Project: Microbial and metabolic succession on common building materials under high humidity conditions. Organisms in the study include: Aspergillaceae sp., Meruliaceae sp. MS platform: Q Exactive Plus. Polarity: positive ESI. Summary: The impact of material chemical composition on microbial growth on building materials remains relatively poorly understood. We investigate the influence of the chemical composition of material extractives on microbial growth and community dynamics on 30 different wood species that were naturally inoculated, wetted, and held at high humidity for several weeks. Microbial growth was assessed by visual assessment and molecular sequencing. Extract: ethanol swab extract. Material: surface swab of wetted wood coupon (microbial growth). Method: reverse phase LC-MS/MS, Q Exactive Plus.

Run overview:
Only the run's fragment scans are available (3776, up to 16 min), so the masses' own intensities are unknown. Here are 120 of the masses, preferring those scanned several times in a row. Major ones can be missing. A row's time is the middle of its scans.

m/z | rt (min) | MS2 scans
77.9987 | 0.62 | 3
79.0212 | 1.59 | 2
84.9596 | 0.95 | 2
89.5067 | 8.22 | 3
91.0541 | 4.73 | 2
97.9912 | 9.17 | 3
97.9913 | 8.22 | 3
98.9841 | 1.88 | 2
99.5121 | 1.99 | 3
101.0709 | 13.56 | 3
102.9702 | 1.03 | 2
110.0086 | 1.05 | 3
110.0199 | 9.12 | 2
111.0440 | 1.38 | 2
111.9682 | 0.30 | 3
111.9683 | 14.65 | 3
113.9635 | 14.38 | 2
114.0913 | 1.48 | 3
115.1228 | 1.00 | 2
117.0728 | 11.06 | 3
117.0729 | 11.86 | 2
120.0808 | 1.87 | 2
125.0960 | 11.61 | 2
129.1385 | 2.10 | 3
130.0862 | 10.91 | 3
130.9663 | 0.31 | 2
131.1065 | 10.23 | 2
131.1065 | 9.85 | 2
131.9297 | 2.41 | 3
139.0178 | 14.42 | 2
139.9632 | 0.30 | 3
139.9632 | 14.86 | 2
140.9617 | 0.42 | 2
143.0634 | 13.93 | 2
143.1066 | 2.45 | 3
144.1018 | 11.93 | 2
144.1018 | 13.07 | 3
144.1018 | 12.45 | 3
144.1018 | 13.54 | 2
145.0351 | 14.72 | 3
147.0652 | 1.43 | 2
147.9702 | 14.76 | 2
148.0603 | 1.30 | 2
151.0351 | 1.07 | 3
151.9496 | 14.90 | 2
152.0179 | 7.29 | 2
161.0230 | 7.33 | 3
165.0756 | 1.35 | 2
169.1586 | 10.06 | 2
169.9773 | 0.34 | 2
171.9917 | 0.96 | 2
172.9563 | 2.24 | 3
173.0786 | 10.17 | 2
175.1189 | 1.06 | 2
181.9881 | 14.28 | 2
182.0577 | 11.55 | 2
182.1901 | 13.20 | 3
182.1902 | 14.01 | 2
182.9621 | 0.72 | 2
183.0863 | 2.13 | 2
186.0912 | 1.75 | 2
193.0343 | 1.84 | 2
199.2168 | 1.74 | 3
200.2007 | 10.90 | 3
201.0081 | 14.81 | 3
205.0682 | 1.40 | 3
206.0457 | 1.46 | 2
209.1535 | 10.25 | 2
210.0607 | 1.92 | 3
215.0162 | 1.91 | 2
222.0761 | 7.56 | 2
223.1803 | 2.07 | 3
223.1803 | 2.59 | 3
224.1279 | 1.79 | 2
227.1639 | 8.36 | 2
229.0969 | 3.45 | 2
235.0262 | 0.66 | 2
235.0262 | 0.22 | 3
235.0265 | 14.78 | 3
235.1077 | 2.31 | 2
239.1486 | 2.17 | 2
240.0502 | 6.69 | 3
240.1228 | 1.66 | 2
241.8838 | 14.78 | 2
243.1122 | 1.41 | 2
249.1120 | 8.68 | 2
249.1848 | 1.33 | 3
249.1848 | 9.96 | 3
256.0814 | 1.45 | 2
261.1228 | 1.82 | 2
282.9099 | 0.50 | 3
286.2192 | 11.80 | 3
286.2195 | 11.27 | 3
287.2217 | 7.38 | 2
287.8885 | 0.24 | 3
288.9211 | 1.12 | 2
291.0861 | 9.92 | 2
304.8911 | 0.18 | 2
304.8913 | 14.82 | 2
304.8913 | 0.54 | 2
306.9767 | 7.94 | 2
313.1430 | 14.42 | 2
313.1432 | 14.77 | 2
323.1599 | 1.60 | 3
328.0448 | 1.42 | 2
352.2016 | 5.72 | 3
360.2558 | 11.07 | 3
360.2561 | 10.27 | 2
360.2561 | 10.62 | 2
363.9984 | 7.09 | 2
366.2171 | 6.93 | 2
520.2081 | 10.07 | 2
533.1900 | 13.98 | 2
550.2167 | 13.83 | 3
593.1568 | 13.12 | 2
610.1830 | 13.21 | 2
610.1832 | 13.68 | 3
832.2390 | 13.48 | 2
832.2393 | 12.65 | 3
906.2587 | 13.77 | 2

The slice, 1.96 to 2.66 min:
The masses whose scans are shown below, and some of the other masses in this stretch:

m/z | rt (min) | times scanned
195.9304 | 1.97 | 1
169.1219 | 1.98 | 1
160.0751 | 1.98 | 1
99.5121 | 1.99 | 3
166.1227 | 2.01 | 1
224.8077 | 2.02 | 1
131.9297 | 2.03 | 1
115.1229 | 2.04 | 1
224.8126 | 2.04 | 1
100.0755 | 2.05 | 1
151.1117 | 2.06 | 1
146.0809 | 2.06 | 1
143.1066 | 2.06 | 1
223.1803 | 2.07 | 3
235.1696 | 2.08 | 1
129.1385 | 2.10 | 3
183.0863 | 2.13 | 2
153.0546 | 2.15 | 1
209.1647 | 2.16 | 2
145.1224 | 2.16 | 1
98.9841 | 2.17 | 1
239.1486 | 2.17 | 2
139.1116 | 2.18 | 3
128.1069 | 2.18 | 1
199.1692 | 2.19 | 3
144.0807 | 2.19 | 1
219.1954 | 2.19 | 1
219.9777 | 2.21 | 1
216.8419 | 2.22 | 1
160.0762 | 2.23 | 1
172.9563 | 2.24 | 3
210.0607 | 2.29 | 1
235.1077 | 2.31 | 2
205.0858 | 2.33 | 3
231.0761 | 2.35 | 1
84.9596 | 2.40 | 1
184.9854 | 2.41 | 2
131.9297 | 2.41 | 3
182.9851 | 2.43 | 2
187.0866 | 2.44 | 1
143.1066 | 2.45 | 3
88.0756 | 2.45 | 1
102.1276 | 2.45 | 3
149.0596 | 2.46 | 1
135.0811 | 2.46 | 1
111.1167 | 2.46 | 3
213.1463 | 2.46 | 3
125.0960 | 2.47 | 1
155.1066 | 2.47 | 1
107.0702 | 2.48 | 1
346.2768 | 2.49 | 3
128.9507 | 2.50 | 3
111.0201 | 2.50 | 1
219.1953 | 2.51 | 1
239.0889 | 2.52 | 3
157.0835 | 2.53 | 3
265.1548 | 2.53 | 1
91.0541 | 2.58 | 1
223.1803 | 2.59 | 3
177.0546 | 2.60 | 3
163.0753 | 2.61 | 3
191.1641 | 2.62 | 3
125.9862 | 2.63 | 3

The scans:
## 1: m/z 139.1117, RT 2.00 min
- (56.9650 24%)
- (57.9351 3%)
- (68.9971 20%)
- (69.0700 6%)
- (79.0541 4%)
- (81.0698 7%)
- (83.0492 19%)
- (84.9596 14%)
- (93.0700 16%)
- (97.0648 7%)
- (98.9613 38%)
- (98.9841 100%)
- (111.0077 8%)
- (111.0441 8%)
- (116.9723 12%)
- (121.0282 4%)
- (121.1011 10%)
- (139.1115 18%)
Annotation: Ion C9H15O+, likely [M+H]+ of C9H14O; structure open. Some main peaks are unassigned, so the spectrum may be mixed.

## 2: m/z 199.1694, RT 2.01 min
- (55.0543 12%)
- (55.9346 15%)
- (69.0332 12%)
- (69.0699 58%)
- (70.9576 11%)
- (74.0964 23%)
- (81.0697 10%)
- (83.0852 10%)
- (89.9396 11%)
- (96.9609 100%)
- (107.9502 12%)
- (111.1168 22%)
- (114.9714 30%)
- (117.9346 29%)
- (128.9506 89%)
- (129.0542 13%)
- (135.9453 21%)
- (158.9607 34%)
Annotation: Ion formula probably C12H23O2+. Some main peaks are unassigned, so the spectrum may be mixed.

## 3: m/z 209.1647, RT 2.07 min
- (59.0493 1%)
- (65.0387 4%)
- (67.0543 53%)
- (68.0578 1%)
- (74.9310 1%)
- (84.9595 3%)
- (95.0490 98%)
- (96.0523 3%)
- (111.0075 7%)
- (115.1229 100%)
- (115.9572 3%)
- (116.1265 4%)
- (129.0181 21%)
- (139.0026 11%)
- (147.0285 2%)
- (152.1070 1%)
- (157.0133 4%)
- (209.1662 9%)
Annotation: Ion C12H21N2O+, likely [M+H]+ of C12H20N2O; structure open. (p = 0.99).
Peak assignments: m/z 65.0387 C5H5+ (C7H16N2O lost); m/z 67.0543 C5H7+ (C7H14N2O lost); m/z 95.0490 C6H7O+ (C6H14N2 lost); m/z 115.1229 C6H15N2+ (C6H6O lost); m/z 209.1662 C12H21N2O+ (precursor)
Chance of each structure for C12H20N2O [M+H]+: 0.14 1-(2,6-dimethylpiperazin-1-yl)hexa-2,4-dien-1-one, CC=CC=CC(=O)N1C(C)CNCC1C; 0.11 1-[(2R,5S)-2,5-dimethylpiperazin-1-yl]hexa-2,4-dien-1-one, CC=CC=CC(=O)N1CC(C)NCC1C; 0.04 1-(3,5-dimethylpiperazin-1-yl)hexa-2,4-dien-1-one, CC=CC=CC(=O)N1CC(C)NC(C)C1; 0.71 none of these

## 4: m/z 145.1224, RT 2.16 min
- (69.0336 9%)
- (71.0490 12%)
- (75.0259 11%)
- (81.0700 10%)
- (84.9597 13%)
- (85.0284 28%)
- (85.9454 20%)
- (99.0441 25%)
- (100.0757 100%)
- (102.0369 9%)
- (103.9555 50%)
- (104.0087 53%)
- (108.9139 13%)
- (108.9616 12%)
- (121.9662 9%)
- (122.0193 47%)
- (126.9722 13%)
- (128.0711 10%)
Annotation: Ion C8H17O2+, likely [M+H]+ of C8H16O2; structure open. Some main peaks are unassigned, so the spectrum may be mixed.

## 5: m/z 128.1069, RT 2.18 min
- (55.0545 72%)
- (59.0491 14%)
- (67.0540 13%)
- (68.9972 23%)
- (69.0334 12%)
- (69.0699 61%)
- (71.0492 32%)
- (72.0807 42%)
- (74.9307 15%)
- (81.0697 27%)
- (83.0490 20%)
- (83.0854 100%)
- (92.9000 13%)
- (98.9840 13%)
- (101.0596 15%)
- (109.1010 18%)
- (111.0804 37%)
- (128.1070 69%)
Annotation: Composition C7H14NO+; not identified further. (p = 0.99).
Peak assignments: m/z 55.0545 C4H7+ (C3H7NO lost); m/z 59.0491 C3H7O+ (C4H7N lost); m/z 67.0540 C5H7+ (C2H7NO lost); m/z 69.0334 C4H5O+ (C3H9N lost); m/z 69.0699 C5H9+ (C2H5NO lost); m/z 71.0492 C4H7O+ (C3H7N lost); m/z 72.0807 C4H10N+ (C3H4O lost); m/z 81.0697 C6H9+ (CH5NO lost); m/z 83.0490 C5H7O+ (C2H7N lost); m/z 83.0854 C6H11+ (CH3NO lost); m/z 111.0804 C7H11O+ (NH3 lost); m/z 128.1070 C7H14NO+ (precursor)

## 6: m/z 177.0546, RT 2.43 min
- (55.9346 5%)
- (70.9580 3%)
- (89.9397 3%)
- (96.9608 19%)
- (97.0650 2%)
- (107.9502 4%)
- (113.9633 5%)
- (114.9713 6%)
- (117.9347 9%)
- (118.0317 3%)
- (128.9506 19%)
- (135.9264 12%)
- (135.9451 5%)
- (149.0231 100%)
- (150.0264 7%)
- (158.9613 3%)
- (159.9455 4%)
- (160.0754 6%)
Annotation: Ion formula probably C10H9O3+. May be an in-source fragment. (p = 0.78).
Peak assignments: m/z 149.0231 C8H5O3+ (C2H4 lost)

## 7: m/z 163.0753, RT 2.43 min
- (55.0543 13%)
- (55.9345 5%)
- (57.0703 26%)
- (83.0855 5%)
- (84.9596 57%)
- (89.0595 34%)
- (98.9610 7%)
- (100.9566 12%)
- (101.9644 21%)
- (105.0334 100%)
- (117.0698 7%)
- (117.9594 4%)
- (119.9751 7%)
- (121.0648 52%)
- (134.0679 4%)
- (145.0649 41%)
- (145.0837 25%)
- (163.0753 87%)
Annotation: Ion C10H11O2+, likely [M+H]+ of C10H10O2; structure open. (p = 0.79).
Peak assignments: m/z 55.0543 C4H7+ (C6H4O2 lost); m/z 105.0334 C7H5O+ (C3H6O lost); m/z 117.0698 C9H9+ (CH2O2 lost); m/z 121.0648 C8H9O+ (C2H2O lost); m/z 145.0649 C10H9O+ (H2O lost); m/z 163.0753 C10H11O2+ (precursor)
Chance of each structure for C10H10O2 [M+H]+: 0.34 Benzoylacetone, CC(=O)CC(=O)c1ccccc1; 0.66 none of these

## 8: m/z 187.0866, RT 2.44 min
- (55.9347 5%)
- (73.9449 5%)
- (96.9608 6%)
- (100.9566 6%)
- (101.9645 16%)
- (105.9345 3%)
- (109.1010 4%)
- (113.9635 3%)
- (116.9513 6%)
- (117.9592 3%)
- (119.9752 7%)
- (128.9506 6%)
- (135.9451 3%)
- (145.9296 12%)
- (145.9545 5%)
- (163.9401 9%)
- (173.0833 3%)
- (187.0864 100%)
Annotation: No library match. Formula: undetermined. Fragments with one fitting formula: 109.1010 C8H13+.

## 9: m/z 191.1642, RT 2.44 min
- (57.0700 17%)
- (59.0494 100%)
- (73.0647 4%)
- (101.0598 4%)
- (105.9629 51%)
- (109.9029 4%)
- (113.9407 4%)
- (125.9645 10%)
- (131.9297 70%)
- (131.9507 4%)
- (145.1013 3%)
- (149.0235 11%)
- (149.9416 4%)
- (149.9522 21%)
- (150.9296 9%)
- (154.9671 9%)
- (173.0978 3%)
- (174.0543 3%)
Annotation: Ion C10H23O3+, likely [M+H]+ of C10H22O3; structure open. Some main peaks are unassigned, so the spectrum may be mixed.

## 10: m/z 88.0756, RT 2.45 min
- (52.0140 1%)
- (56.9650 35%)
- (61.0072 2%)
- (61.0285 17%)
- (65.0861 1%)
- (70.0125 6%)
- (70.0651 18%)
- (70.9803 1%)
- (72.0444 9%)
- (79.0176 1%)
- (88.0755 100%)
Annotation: Ion C4H10NO+, likely [M+H]+ of C4H9NO; structure open.

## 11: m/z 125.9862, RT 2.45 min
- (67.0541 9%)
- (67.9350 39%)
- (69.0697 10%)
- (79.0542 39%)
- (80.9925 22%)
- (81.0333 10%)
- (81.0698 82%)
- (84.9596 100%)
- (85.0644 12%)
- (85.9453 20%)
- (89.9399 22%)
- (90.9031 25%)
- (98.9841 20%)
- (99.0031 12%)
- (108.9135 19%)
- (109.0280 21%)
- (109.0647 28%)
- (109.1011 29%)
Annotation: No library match. Formula: undetermined.

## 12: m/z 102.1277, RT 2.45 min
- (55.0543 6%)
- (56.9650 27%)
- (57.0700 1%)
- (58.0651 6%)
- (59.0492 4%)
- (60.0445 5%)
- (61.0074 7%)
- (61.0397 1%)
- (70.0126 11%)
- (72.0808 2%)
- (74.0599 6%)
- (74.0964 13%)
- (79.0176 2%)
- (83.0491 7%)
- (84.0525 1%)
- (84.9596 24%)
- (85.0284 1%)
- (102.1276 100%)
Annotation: Composition C6H16N+; not identified further.

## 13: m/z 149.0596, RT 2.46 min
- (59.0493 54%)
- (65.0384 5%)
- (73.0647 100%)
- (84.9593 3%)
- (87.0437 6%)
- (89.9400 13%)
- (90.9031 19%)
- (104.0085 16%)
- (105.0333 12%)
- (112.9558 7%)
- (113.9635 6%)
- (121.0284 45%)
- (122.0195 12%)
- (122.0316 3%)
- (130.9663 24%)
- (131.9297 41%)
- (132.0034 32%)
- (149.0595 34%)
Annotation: Composition C9H9O2+; not identified further.

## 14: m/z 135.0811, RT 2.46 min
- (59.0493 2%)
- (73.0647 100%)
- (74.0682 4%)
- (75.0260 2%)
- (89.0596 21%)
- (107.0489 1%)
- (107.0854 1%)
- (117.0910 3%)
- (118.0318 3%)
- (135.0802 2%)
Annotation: Composition C9H11O+; not identified further.

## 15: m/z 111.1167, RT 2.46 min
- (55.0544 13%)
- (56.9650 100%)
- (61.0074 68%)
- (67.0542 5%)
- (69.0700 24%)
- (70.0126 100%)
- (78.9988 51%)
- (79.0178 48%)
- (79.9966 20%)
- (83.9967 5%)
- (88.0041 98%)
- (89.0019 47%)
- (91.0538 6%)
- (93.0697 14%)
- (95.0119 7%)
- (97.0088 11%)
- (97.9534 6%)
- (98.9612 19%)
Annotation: Ion formula probably C8H15+. A better scan would help confirm this. Some main peaks are unassigned, so the spectrum may be mixed.

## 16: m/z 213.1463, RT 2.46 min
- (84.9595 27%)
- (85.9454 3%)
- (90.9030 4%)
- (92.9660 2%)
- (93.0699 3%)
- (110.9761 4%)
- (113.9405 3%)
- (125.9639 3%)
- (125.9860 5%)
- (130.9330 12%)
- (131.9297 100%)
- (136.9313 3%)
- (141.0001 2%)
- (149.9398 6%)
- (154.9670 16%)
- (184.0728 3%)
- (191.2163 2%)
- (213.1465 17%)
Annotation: Composition C10H22NaO3+; not identified further. Another ion of the same compound would help confirm this. Some main peaks are unassigned, so the spectrum may be mixed.

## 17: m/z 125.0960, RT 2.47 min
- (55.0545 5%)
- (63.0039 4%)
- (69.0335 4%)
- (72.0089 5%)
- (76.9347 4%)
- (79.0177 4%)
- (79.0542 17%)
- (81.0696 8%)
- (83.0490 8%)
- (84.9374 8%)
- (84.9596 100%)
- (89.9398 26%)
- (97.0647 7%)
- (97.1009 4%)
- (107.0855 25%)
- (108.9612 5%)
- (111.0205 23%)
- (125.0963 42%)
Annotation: Composition C8H13O+; not identified further. Some main peaks are unassigned, so the spectrum may be mixed.

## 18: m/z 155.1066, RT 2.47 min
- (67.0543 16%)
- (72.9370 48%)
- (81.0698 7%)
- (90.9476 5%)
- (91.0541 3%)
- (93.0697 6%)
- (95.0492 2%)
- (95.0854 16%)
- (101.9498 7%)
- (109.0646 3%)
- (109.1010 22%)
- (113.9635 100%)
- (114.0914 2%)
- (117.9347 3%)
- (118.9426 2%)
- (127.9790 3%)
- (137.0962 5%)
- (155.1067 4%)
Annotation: Ion C9H15O2+, likely [M+H]+ of C9H14O2; structure open. Some main peaks are unassigned, so the spectrum may be mixed.

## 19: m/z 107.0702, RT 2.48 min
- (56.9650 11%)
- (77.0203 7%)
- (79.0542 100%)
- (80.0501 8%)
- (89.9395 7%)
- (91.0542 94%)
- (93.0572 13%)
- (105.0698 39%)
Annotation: Composition C4H11O3+; not identified further. A better scan would help confirm this. Some main peaks are unassigned, so the spectrum may be mixed.

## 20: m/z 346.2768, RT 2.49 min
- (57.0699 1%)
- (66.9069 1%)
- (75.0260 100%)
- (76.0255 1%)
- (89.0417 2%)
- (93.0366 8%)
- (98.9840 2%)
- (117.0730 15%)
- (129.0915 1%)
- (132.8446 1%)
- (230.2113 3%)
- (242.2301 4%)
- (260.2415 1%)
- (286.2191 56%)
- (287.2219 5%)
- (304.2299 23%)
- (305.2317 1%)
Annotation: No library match. Tentative formulas, best first: C19H40NO2S+ 0.31. Mass differences fit C3H6 to 304.2299.

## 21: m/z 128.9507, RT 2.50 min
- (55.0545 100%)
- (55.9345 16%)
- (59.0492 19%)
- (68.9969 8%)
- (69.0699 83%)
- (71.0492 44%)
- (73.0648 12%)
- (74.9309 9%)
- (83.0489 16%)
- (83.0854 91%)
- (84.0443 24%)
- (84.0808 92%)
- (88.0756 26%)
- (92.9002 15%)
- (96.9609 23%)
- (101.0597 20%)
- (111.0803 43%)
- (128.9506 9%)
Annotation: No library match. Formula: undetermined.

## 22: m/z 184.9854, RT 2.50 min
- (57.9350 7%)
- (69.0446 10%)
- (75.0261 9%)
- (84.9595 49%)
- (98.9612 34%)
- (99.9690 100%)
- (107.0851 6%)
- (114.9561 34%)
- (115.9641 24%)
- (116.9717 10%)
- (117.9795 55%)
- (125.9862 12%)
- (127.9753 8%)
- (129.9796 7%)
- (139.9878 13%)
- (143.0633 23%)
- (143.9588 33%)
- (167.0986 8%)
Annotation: Reads as inorganic or metal-containing ion. (p = 0.80)

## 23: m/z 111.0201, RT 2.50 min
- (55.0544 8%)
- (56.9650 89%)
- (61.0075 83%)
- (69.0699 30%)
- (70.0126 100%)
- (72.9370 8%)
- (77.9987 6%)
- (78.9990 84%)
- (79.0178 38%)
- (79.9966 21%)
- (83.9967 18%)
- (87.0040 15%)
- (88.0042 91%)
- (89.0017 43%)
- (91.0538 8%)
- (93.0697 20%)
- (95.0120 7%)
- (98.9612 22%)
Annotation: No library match. Formula: undetermined.

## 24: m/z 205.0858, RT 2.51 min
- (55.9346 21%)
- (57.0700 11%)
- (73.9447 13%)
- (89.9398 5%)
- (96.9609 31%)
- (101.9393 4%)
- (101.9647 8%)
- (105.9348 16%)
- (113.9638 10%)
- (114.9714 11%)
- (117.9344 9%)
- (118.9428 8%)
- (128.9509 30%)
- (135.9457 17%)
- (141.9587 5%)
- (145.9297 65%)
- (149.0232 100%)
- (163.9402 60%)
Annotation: [M+H-H2O]+ of C12H14O4; best candidate, uncertain: Monobutyl phthalate, CCCCOC(=O)c1ccccc1C(=O)O. Some main peaks are unassigned, so the spectrum may be mixed.

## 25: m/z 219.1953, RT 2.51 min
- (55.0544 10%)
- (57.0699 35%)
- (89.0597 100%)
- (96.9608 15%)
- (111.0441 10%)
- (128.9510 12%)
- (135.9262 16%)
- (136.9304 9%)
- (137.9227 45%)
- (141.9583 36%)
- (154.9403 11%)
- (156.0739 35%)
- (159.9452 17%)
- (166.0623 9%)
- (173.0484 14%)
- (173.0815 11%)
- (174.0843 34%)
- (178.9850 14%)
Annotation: Ion formula probably C12H27O3+. Some main peaks are unassigned, so the spectrum may be mixed.

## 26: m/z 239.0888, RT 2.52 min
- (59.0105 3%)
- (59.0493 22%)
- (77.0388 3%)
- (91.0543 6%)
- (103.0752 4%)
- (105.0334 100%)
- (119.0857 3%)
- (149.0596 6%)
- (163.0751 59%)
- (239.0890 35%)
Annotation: [M+Na]+ of C10H16O5; best candidate, uncertain: Lactone G (AA-DEG), O=C1CCCCC(=O)OCCOCCO1. Another ion of the same compound would help confirm this. (p = 0.62).
Peak assignments: m/z 59.0493 C3H7O+ (C7H9NaO4 lost); m/z 91.0543 C7H7+; m/z 103.0752 C5H11O2+ (C5H5NaO3 lost); m/z 105.0334 C7H5O+; m/z 149.0596 C9H9O2+; m/z 163.0751 C10H11O2+; m/z 239.0890 C10H16NaO5+ (precursor)

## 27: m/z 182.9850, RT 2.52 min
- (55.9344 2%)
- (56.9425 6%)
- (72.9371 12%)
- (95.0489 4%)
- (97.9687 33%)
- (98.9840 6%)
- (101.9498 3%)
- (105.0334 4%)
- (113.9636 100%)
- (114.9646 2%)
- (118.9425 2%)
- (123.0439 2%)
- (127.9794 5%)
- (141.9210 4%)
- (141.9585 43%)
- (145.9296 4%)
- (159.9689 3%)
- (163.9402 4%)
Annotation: Reads as inorganic or metal-containing ion. (p = 0.80)

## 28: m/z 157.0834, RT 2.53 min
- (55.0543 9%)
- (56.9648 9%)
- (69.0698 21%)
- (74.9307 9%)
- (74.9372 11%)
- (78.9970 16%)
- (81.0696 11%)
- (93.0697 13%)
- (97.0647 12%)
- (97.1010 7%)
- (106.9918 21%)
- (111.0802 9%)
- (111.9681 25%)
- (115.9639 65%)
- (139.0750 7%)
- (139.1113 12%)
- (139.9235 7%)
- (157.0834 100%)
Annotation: Ion formula probably C6H14NaO3+. Another ion of the same compound would help confirm this. Some main peaks are unassigned, so the spectrum may be mixed.

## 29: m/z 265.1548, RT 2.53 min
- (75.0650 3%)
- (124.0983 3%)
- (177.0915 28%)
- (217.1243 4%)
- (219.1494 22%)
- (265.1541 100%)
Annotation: Ion formula probably C14H21N2O3+. (p = 0.89).
Peak assignments: m/z 177.0915 C11H13O2+ (C3H8N2O lost); m/z 219.1494 C13H19N2O+ (CH2O2 lost); m/z 265.1541 C14H21N2O3+ (precursor)
Chance of each structure for C14H20N2O3 [M+H]+: 0.14 Cc1cc2c(cc1CCNC(=O)CCN)OCCO2; 0.86 none of these

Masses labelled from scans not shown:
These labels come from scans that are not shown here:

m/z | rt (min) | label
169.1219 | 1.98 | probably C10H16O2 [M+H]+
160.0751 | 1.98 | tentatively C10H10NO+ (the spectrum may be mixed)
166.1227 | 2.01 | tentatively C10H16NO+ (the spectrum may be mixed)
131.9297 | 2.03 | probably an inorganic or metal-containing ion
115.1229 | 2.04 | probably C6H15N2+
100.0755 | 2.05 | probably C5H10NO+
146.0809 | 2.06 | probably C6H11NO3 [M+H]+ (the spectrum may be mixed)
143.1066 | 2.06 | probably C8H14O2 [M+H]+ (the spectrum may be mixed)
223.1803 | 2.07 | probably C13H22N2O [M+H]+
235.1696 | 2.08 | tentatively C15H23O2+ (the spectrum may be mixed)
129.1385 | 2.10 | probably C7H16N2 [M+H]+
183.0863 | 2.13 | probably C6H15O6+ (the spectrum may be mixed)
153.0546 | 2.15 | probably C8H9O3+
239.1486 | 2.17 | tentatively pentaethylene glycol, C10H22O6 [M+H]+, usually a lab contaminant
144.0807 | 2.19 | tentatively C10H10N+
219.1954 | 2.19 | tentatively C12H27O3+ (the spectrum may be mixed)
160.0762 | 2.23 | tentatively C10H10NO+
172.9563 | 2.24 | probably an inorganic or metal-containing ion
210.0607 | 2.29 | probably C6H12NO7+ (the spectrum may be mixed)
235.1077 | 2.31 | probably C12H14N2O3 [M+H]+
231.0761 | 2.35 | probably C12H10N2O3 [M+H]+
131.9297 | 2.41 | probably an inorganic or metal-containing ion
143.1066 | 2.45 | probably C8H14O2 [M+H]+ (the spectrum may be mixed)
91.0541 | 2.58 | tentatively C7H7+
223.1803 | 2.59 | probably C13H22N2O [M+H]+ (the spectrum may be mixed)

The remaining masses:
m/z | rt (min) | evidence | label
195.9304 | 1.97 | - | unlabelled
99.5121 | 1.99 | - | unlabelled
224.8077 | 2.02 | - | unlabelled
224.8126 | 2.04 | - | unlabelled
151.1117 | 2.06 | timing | probably [M+H-H2O]+ of the molecule that gives 169.1219 (C10H16O2)
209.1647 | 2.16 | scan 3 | probably C12H20N2O [M+H]+
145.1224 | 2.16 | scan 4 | probably C8H16O2 [M+H]+ (the spectrum may be mixed)
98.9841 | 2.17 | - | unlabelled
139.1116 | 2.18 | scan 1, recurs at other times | probably C9H14O [M+H]+ (the spectrum may be mixed) (perhaps background, or a peak's tail)
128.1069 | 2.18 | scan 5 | C7H14NO+
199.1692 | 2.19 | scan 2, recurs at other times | tentatively C12H23O2+ (the spectrum may be mixed) (perhaps background, or a peak's tail)
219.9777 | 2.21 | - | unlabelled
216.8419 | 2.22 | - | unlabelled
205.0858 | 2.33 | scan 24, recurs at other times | tentatively Monobutyl phthalate, C12H14O4 [M+H-H2O]+ (the spectrum may be mixed), usually a lab contaminant (perhaps background, or a peak's tail)
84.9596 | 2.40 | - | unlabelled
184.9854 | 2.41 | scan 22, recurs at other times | probably an inorganic or metal-containing ion (perhaps background, or a peak's tail)
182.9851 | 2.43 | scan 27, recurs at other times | probably an inorganic or metal-containing ion (perhaps background, or a peak's tail)
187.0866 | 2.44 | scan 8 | unlabelled
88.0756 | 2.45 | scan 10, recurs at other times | probably C4H9NO [M+H]+ (perhaps background, or a peak's tail)
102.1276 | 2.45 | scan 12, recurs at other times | probably C6H16N+ (perhaps background, or a peak's tail)
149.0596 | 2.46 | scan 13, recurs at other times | probably C9H9O2+ (perhaps background, or a peak's tail)
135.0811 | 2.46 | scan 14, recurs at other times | probably C9H11O+ (perhaps background, or a peak's tail)
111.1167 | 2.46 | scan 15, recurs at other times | tentatively C8H15+ (the spectrum may be mixed) (perhaps background, or a peak's tail)
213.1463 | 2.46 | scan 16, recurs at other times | probably C10H22NaO3+ (the spectrum may be mixed) (perhaps background, or a peak's tail)
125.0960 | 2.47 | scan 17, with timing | probably [M+H-H2O]+ of the molecule that gives 143.1066 (C8H14O2)
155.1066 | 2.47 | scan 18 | probably C9H14O2 [M+H]+ (the spectrum may be mixed)
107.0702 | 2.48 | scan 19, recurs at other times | probably C4H11O3+ (the spectrum may be mixed) (perhaps background, or a peak's tail)
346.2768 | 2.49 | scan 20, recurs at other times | unlabelled (perhaps background, or a peak's tail)
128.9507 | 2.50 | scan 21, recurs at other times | unlabelled (perhaps background, or a peak's tail)
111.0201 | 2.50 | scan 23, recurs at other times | unlabelled (perhaps background, or a peak's tail)
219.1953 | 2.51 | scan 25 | tentatively C12H27O3+ (the spectrum may be mixed)
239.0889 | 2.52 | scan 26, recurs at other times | tentatively Lactone G (AA-DEG), C10H16O5 [M+Na]+, usually a lab contaminant (perhaps background, or a peak's tail)
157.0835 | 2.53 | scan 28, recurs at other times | tentatively C6H14NaO3+ (the spectrum may be mixed) (perhaps background, or a peak's tail)
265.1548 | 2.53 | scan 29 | tentatively C14H21N2O3+
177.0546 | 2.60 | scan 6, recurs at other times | tentatively C10H9O3+ (perhaps background, or a peak's tail)
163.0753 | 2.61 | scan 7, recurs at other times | probably C10H10O2 [M+H]+ (perhaps background, or a peak's tail)
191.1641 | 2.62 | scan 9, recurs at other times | probably C10H22O3 [M+H]+ (the spectrum may be mixed) (perhaps background, or a peak's tail)
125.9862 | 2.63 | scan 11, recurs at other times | unlabelled (perhaps background, or a peak's tail)

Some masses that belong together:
- At 1.98 min, 2 masses probably come from one molecule, C10H16O2: 169.1219 [M+H]+ and 151.1117 [M+H-H2O]+.
- At 2.45 min, 2 masses probably come from one molecule, C8H14O2: 143.1066 [M+H]+ and 125.0960 [M+H-H2O]+.